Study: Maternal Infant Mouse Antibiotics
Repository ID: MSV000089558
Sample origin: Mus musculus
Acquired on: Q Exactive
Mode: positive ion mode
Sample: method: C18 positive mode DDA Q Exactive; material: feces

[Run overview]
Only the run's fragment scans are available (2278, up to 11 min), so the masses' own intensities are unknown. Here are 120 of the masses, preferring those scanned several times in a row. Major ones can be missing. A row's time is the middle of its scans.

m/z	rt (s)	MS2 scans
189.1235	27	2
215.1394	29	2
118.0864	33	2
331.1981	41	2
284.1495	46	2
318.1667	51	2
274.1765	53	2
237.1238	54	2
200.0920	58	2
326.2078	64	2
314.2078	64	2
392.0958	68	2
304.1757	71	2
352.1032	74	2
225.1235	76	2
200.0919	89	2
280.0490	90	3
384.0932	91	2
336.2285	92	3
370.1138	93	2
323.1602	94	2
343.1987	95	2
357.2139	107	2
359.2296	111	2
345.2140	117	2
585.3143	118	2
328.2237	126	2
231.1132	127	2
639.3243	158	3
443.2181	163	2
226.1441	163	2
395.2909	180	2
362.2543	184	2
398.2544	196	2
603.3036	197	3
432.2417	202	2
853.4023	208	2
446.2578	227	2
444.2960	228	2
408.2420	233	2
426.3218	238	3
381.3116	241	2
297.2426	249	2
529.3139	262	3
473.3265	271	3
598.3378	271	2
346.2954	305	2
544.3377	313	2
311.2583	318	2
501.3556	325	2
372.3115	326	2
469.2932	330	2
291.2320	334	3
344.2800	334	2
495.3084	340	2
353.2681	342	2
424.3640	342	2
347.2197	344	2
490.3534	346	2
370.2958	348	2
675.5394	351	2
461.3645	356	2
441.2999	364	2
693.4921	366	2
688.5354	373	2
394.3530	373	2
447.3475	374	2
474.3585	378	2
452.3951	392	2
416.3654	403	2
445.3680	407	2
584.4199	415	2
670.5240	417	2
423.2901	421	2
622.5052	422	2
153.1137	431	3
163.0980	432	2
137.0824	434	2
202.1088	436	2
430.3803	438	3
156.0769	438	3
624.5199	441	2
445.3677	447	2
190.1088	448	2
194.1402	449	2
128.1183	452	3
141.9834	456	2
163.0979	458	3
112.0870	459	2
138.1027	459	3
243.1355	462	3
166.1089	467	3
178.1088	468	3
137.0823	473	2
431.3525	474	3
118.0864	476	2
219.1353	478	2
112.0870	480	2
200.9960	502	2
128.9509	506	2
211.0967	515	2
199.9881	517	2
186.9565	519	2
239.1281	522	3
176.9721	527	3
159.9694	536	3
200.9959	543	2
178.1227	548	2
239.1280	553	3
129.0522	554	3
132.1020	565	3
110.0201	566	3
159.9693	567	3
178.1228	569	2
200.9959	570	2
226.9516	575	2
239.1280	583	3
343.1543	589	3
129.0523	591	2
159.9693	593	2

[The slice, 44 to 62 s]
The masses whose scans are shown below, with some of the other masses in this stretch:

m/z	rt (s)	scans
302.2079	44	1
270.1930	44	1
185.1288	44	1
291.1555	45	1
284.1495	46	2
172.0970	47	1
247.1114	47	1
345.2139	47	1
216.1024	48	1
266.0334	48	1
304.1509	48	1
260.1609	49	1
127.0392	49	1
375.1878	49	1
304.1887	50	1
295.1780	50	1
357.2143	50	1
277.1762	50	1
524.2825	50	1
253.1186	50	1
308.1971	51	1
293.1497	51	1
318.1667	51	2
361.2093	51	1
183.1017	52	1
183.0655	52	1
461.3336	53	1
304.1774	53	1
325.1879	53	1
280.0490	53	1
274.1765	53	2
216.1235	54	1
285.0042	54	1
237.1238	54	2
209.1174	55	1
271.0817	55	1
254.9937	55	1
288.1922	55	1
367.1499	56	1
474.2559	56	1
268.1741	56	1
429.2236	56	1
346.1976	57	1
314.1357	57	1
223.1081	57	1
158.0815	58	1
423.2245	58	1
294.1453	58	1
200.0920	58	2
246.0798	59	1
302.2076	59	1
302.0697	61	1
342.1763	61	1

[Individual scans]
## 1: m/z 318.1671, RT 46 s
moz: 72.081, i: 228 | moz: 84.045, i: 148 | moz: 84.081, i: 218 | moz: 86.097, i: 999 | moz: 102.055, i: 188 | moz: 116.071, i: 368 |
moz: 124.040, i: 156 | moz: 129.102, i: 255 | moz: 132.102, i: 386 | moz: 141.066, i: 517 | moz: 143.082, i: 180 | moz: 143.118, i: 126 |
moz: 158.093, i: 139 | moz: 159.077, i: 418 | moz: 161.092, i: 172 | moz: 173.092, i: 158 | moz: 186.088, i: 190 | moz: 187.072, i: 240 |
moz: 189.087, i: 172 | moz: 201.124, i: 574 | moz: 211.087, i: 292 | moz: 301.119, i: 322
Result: Fragment formulas: 201.124 C9H17N2O3+, 159.077 C6H11N2O3+, 141.066 C6H9N2O2+, 132.102 C6H14NO2+, 116.071 C5H10NO2+, 86.097 C5H12N+. Ion C13H24N3O6+, likely [M+H]+ of C13H23N3O6; structure open.

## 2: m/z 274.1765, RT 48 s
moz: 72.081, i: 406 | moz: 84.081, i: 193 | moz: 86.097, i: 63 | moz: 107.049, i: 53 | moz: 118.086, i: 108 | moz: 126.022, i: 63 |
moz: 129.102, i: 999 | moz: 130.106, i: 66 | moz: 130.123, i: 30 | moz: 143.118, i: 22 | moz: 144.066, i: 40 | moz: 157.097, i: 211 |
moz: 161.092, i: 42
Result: Assigned product ions: 157.097 C7H13N2O2+, 129.102 C6H13N2O+, 118.086 C5H12NO2+, 86.097 C5H12N+, 84.081 C5H10N+, 72.081 C4H10N+. Ion C12H24N3O4+, likely [M+H]+ of C12H23N3O4; structure open.
Possible structures for C12H23N3O4 [M+H]+ (probability):
Gly-Val-Val, CC(C)C(NC(=O)C(NC(=O)CN)C(C)C)C(=O)O: 0.45
Val-Gly-Val, CC(C)C(N)C(=O)NCC(=O)NC(C(=O)O)C(C)C: 0.05
none of these: 0.50

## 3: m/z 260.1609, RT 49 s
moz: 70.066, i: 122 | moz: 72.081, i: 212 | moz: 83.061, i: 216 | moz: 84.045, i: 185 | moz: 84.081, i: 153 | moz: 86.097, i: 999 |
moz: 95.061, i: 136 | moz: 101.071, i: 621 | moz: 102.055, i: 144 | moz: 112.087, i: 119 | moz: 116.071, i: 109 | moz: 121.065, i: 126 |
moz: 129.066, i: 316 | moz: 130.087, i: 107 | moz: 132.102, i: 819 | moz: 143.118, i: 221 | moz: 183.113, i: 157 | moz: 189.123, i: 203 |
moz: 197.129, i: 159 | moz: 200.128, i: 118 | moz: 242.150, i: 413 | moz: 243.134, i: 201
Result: Assigned ions: 242.150 C11H20N3O3+, 132.102 C6H14NO2+, 101.071 C4H9N2O+, 86.097 C5H12N+. Ion C11H22N3O4+, likely [M+H]+ of C11H21N3O4; structure open.
Possible structures for C11H21N3O4 [M+H]+ (probability):
Ala-Gly-Ile, CCC(C)C(NC(=O)CNC(=O)C(C)N)C(=O)O: 0.11
Ala-Gly-Leu, CC(C)CC(NC(=O)CNC(=O)C(C)N)C(=O)O: 0.03
none of these: 0.86

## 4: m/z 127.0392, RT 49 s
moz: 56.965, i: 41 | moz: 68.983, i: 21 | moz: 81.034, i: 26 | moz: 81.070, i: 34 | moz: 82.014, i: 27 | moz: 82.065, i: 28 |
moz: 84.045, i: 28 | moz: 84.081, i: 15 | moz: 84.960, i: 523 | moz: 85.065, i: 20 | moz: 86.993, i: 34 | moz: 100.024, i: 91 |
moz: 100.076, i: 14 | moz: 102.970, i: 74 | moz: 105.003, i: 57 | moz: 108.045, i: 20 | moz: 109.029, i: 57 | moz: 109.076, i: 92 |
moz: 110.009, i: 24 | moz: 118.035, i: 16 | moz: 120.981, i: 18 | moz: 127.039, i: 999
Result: Neutral losses: H2O to 109.029. Fragments: 109.029 C6H5O2+, 81.034 C5H5O+. Best ion formula, uncertain: C6H7O3+.

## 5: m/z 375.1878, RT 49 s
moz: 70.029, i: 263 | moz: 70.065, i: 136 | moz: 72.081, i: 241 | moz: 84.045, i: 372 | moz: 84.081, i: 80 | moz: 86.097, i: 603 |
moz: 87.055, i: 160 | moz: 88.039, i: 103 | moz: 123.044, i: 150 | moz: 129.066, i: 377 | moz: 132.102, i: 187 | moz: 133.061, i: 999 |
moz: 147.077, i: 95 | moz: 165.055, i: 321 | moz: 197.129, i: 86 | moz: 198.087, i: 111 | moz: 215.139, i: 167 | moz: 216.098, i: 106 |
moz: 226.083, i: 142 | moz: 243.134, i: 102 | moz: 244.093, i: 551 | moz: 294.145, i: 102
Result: Fragments: 133.061 C4H9N2O3+, 86.097 C5H12N+. Ion C15H27N4O7+, likely [M+H]+ of C15H26N4O7; structure open.

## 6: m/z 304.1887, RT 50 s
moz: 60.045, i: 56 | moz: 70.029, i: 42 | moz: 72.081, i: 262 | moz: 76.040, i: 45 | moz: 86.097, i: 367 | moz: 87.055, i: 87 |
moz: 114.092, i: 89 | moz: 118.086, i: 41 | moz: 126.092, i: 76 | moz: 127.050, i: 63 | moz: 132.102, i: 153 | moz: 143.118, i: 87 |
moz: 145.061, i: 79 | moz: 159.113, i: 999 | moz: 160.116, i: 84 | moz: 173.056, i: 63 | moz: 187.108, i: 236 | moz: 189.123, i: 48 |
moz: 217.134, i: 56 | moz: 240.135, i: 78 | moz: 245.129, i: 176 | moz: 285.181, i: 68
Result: Small ions: 159.113 C7H15N2O2+, 132.102 C6H14NO2+, 114.092 C6H12NO+, 86.097 C5H12N+, 72.081 C4H10N+. No formula scored well. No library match.

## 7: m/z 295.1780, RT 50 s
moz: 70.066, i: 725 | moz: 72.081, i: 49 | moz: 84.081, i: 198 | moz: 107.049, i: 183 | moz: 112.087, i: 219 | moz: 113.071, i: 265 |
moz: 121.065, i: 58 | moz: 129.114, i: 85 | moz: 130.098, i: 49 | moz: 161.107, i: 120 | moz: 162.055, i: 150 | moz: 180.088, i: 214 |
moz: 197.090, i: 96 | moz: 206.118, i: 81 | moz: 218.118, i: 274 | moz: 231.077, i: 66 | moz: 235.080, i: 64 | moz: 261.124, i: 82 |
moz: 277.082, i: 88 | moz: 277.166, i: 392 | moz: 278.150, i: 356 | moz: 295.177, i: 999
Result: Neutral losses: NH3 to 278.150. Peaks explained: 278.150 C14H20N3O3+, 277.166 C14H21N4O2+, 70.066 C4H8N+. Best ion formula, uncertain: C14H23N4O3+.

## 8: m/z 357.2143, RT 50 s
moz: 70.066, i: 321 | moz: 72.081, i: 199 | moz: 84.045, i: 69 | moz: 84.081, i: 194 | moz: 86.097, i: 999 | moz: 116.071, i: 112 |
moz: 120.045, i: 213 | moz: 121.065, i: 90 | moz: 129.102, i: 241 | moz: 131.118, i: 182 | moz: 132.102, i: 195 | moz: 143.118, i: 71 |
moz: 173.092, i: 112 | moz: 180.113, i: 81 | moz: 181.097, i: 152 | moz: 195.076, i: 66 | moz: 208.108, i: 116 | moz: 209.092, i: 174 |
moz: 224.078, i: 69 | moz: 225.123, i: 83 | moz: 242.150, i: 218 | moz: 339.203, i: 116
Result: Assigned product ions: 242.150 C11H20N3O3+, 129.102 C6H13N2O+, 120.045 C7H6NO+, 86.097 C5H12N+, 72.081 C4H10N+, 70.066 C4H8N+. Ion C16H29N4O5+, likely [M+H]+ of C16H28N4O5; structure open. Class: Carboxylic acids and derivatives.

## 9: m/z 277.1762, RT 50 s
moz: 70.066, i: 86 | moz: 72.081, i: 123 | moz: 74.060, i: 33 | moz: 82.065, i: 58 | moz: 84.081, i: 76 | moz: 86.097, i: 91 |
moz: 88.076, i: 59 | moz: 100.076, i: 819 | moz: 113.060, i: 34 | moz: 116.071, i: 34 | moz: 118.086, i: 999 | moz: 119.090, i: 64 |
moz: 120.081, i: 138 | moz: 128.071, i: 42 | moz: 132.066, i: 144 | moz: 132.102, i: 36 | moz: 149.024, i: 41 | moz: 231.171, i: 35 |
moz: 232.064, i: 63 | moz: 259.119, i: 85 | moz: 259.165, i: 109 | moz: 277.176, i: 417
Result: Assigned product ions: 132.066 C5H10NO3+, 118.086 C5H12NO2+, 100.076 C5H10NO+. Ion C12H25N2O5+, likely [M+H]+ of C12H24N2O5; structure open.

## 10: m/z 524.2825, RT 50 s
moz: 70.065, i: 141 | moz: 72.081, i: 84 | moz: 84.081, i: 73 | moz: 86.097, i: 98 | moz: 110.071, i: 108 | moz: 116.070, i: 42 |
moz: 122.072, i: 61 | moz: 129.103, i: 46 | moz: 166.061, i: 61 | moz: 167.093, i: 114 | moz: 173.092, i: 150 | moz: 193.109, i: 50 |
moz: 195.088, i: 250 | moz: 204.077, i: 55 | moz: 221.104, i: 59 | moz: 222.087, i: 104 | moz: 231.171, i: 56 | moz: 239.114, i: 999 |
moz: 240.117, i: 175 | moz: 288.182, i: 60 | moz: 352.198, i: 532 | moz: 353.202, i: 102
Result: Small ions: 173.092 C7H13N2O3+, 167.093 C7H11N4O+, 110.071 C5H8N3+, 86.097 C5H12N+, 70.065 C4H8N+. No formula scored well. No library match.

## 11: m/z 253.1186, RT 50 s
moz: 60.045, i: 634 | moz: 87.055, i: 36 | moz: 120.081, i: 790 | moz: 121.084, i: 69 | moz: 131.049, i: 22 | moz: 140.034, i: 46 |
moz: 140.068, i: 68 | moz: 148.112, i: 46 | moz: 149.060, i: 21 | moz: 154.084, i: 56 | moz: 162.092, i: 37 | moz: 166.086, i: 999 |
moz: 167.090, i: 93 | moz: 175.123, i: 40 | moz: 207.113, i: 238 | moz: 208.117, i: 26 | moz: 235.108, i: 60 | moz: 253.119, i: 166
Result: Peaks explained: 166.086 C9H12NO2+, 120.081 C8H10N+. Neutral formula C12H16N2O4 ([M+H]+); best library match Ser-phe, SMILES C(N)(CO)C(=O)NC(Cc1ccccc1)C(=O)O. Stereochemistry is not determined.

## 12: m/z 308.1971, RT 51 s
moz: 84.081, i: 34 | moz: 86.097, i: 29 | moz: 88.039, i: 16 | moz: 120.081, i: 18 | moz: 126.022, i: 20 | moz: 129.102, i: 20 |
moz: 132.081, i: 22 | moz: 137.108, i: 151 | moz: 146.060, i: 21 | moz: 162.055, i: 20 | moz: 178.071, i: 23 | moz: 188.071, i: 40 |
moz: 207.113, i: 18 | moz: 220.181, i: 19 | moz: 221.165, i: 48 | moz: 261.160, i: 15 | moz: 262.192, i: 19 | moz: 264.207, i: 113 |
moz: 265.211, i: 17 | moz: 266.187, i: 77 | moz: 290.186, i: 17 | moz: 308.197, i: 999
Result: Assigned ions: 266.187 C14H24N3O2+, 264.207 C15H26N3O+, 221.165 C13H21N2O+, 137.108 C8H13N2+, 86.097 C5H12N+, 84.081 C5H10N+. Ion C16H26N3O3+, likely [M+H]+ of C16H25N3O3; structure open.

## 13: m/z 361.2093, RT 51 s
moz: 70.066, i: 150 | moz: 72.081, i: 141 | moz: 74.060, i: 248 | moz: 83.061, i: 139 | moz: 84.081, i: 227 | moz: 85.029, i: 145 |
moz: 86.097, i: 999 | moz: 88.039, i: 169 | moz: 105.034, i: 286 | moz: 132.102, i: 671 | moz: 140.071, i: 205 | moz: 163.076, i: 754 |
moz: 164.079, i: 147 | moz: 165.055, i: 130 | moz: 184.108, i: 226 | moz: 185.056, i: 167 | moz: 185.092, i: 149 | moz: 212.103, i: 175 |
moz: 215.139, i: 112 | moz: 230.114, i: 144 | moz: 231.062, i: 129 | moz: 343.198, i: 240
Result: Assigned ions: 163.076 C10H11O2+, 86.097 C5H12N+. Ion C15H29N4O6+, likely [M+H]+ of C15H28N4O6; structure open.

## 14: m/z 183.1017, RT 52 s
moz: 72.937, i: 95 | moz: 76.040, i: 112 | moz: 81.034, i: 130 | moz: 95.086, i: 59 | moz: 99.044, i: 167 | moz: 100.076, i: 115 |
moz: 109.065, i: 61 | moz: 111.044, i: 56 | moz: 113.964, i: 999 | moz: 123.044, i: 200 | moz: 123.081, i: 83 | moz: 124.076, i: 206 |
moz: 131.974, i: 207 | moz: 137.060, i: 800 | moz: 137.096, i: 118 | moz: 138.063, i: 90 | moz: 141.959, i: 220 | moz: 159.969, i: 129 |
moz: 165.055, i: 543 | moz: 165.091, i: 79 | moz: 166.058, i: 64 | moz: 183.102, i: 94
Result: Neutral losses: CH2O2 to 137.096, C2H6O to 137.060. Assigned product ions: 137.060 C8H9O2+, 123.044 C7H7O2+. The ion is C10H15O3+. Much of the strong signal is not assigned to this ion.

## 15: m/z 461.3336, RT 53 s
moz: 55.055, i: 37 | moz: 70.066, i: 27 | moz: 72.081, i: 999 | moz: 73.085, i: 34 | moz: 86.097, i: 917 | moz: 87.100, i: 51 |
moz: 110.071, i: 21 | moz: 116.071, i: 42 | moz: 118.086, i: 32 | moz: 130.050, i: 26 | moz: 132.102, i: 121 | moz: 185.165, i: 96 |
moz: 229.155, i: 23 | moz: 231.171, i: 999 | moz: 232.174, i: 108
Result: Assigned ions: 231.171 C11H23N2O3+, 185.165 C10H21N2O+, 132.102 C6H14NO2+, 116.071 C5H10NO2+, 86.097 C5H12N+, 72.081 C4H10N+. The ion is C22H45N4O6+.

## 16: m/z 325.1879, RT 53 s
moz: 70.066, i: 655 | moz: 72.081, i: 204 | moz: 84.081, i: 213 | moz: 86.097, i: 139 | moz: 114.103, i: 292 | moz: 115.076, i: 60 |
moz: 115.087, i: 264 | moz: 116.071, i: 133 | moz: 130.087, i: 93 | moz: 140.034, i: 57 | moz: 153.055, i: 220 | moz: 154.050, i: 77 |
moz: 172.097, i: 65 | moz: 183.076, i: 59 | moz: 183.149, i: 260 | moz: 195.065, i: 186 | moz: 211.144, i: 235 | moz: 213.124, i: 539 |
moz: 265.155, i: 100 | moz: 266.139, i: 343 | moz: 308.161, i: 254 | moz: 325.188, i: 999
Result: Neutral losses: NH3 to 308.161. Candidate ion formulas, none certain: C15H25N4O4+ 0.86. The first would be C15H24N4O4 as [M+H]+. Assuming C15H25N4O4+: fragments: 266.139 C14H20NO4+, 213.124 C10H17N2O3+, 114.103 C5H12N3+, 70.066 C4H8N+. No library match.

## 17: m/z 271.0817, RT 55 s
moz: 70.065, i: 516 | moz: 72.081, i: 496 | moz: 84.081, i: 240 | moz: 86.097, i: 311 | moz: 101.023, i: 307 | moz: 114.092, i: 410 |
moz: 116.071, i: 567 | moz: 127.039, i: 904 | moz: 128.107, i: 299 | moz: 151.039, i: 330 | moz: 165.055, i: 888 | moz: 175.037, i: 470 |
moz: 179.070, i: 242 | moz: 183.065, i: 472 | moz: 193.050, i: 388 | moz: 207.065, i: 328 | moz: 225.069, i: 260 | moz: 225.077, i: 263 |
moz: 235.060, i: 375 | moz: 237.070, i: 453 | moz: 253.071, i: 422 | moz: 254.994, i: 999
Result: Neutral losses: H2O to 253.071, 2 H2O to 235.060, CH2O2 to 225.077, CH2O2 + H2O to 207.065. Small ions: 127.039 C6H7O3+, 116.071 C5H10NO2+, 101.023 C4H5O3+, 84.081 C5H10N+, 70.065 C4H8N+. No formula scored well. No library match.

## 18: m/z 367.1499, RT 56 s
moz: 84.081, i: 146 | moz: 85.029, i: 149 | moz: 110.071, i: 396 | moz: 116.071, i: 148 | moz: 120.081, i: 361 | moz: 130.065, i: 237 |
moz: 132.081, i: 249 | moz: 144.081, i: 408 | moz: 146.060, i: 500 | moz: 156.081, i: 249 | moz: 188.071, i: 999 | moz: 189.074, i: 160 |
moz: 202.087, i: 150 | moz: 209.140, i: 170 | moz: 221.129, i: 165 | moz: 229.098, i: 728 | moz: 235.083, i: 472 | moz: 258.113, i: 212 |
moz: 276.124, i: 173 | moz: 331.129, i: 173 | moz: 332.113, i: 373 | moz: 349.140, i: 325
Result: Neutral losses: H2O to 349.140, H2O + NH3 to 332.113, 2 H2O to 331.129. Fragment formulas: 229.098 C13H13N2O2+, 188.071 C11H10NO2+, 146.060 C9H8NO+, 144.081 C10H10N+. [M+H]+ of C17H22N2O7; probably 1-beta-D-Glucopyranosyl-L-tryptophan, NC(Cc1cn(C2OC(CO)C(O)C(O)C2O)c2ccccc12)C(=O)O or a near isomer.

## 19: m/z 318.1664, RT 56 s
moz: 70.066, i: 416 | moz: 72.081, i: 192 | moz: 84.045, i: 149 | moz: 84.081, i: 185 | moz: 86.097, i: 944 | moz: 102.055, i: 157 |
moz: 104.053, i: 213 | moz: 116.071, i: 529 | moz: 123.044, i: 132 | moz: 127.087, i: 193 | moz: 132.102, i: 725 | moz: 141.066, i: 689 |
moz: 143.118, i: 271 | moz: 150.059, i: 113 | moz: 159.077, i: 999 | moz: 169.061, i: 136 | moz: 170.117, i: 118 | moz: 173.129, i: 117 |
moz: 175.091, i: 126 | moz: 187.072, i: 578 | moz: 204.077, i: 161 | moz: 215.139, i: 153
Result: Assigned product ions: 159.077 C6H11N2O3+, 86.097 C5H12N+. Ion C13H24N3O6+, likely [M+H]+ of C13H23N3O6; structure open.

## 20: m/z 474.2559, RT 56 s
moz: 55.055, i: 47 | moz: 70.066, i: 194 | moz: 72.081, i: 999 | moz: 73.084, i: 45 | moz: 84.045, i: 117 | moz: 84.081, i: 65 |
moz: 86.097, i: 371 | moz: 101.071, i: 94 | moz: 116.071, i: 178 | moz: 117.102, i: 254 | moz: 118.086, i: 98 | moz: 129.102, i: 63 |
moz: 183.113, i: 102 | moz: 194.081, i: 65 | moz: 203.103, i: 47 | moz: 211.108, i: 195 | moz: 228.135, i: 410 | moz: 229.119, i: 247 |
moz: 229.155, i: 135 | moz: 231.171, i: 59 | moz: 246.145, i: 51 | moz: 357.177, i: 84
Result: Ion C20H36N5O8+, likely [M+H]+ of C20H35N5O8; structure open.
Possible structures for C20H35N5O8 [M+H]+ (probability):
CC(C)C(N)C(=O)NC(CCC(N)=O)C(=O)NC(CCC(=O)O)C(=O)NC(C(=O)O)C(C)C (in silico): 0.15
CC(C)C(N)C(=O)NC(CCC(=O)O)C(=O)NC(CCC(N)=O)C(=O)NC(C(=O)O)C(C)C: 0.06
none of these: 0.79

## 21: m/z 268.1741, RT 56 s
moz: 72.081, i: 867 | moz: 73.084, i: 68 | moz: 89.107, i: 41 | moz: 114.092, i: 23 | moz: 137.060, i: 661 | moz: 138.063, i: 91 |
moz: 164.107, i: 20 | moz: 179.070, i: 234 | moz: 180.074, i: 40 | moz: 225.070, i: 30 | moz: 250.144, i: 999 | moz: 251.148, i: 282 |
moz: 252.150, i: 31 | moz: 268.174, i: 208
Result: [M+H]+ of C14H22N2O3, probably COc1cc(CCC(=O)NCCCCN)ccc1O. The selected precursor is its M+1 isotope peak.

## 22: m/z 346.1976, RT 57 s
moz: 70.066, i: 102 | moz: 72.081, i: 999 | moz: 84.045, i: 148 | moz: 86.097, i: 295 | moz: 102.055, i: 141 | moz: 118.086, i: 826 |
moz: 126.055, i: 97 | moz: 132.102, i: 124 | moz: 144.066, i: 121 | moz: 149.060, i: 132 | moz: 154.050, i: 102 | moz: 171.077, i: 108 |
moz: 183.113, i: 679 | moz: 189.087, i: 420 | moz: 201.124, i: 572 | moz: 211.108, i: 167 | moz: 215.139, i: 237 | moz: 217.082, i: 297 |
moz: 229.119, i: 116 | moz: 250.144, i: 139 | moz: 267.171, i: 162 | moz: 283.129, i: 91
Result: Peaks explained: 118.086 C5H12NO2+, 72.081 C4H10N+. Tentatively Glu-Val-Val, CC(C)C(NC(=O)C(NC(=O)C(N)CCC(=O)O)C(C)C)C(=O)O or a related isomer (C15H27N3O6, [M+H]+).

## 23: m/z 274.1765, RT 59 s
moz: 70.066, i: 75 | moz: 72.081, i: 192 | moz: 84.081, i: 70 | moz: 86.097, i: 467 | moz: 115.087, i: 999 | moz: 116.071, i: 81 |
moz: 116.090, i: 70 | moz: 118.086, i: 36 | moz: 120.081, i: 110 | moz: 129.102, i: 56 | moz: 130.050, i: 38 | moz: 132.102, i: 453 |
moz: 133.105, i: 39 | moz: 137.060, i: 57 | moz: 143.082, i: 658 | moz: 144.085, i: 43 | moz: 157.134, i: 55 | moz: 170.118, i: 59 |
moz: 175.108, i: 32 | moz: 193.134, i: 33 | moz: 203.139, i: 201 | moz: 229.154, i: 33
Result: Peaks explained: 143.082 C6H11N2O2+, 115.087 C5H11N2O+, 86.097 C5H12N+. Ion C12H24N3O4+, likely [M+H]+ of C12H23N3O4; structure open.

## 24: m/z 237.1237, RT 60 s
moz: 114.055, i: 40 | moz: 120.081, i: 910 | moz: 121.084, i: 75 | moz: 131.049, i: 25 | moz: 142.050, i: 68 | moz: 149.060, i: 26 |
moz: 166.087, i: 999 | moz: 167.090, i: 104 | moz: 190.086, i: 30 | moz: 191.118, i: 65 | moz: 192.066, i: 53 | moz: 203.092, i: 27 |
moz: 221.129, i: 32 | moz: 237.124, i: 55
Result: Assigned product ions: 166.087 C9H12NO2+, 142.050 C6H8NO3+, 120.081 C8H10N+. Ion C12H17N2O3+, likely [M+H]+ of C12H16N2O3; structure open.
Possible structures for C12H16N2O3 [M+H]+ (probability):
Ala-phe, CC(N)C(=O)NC(Cc1ccccc1)C(=O)O: 0.30
none of these: 0.70

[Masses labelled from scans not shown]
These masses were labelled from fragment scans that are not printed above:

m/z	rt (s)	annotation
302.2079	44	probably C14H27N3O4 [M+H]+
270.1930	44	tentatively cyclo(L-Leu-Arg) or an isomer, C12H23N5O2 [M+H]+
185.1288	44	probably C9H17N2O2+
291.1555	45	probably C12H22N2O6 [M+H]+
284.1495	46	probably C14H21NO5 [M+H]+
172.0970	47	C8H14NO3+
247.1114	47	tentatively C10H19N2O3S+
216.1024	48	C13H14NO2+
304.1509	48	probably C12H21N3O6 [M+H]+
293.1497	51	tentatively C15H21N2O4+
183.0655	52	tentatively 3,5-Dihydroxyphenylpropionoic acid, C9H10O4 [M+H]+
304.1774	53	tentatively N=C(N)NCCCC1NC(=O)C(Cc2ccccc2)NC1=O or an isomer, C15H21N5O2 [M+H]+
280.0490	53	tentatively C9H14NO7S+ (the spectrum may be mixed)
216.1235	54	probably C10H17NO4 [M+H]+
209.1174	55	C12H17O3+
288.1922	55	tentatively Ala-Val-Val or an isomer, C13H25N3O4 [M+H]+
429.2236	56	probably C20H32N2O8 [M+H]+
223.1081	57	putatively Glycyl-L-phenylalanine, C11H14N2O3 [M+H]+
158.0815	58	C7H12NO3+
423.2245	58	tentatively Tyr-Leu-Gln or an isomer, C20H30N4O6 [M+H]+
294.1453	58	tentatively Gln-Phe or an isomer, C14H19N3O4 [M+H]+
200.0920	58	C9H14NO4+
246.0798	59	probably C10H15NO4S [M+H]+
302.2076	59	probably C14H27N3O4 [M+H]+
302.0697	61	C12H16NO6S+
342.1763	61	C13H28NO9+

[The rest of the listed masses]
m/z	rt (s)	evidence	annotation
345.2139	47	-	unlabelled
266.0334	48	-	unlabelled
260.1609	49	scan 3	probably C11H21N3O4 [M+H]+
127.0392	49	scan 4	tentatively C6H7O3+
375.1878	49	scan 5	probably C15H26N4O7 [M+H]+
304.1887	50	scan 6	unlabelled
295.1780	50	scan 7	tentatively C14H23N4O3+
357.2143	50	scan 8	probably C16H28N4O5 [M+H]+
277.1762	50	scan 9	probably C12H24N2O5 [M+H]+
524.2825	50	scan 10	unlabelled
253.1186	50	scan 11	putatively Ser-phe, C12H16N2O4 [M+H]+
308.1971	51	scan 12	probably C16H25N3O3 [M+H]+
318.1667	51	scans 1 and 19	probably C13H23N3O6 [M+H]+
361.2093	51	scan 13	probably C15H28N4O6 [M+H]+
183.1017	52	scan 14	probably C10H15O3+ (the spectrum may be mixed)
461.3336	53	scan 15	C22H45N4O6+
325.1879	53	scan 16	unlabelled
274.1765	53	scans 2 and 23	probably C12H23N3O4 [M+H]+
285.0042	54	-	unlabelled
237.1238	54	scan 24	probably C12H16N2O3 [M+H]+
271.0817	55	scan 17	unlabelled
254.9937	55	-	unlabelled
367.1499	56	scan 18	likely 1-beta-D-Glucopyranosyl-L-tryptophan or an isomer, C17H22N2O7 [M+H]+
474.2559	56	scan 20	probably C20H35N5O8 [M+H]+
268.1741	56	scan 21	perhaps an isotope peak of C14H23N2O3+
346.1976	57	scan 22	tentatively Glu-Val-Val or an isomer, C15H27N3O6 [M+H]+
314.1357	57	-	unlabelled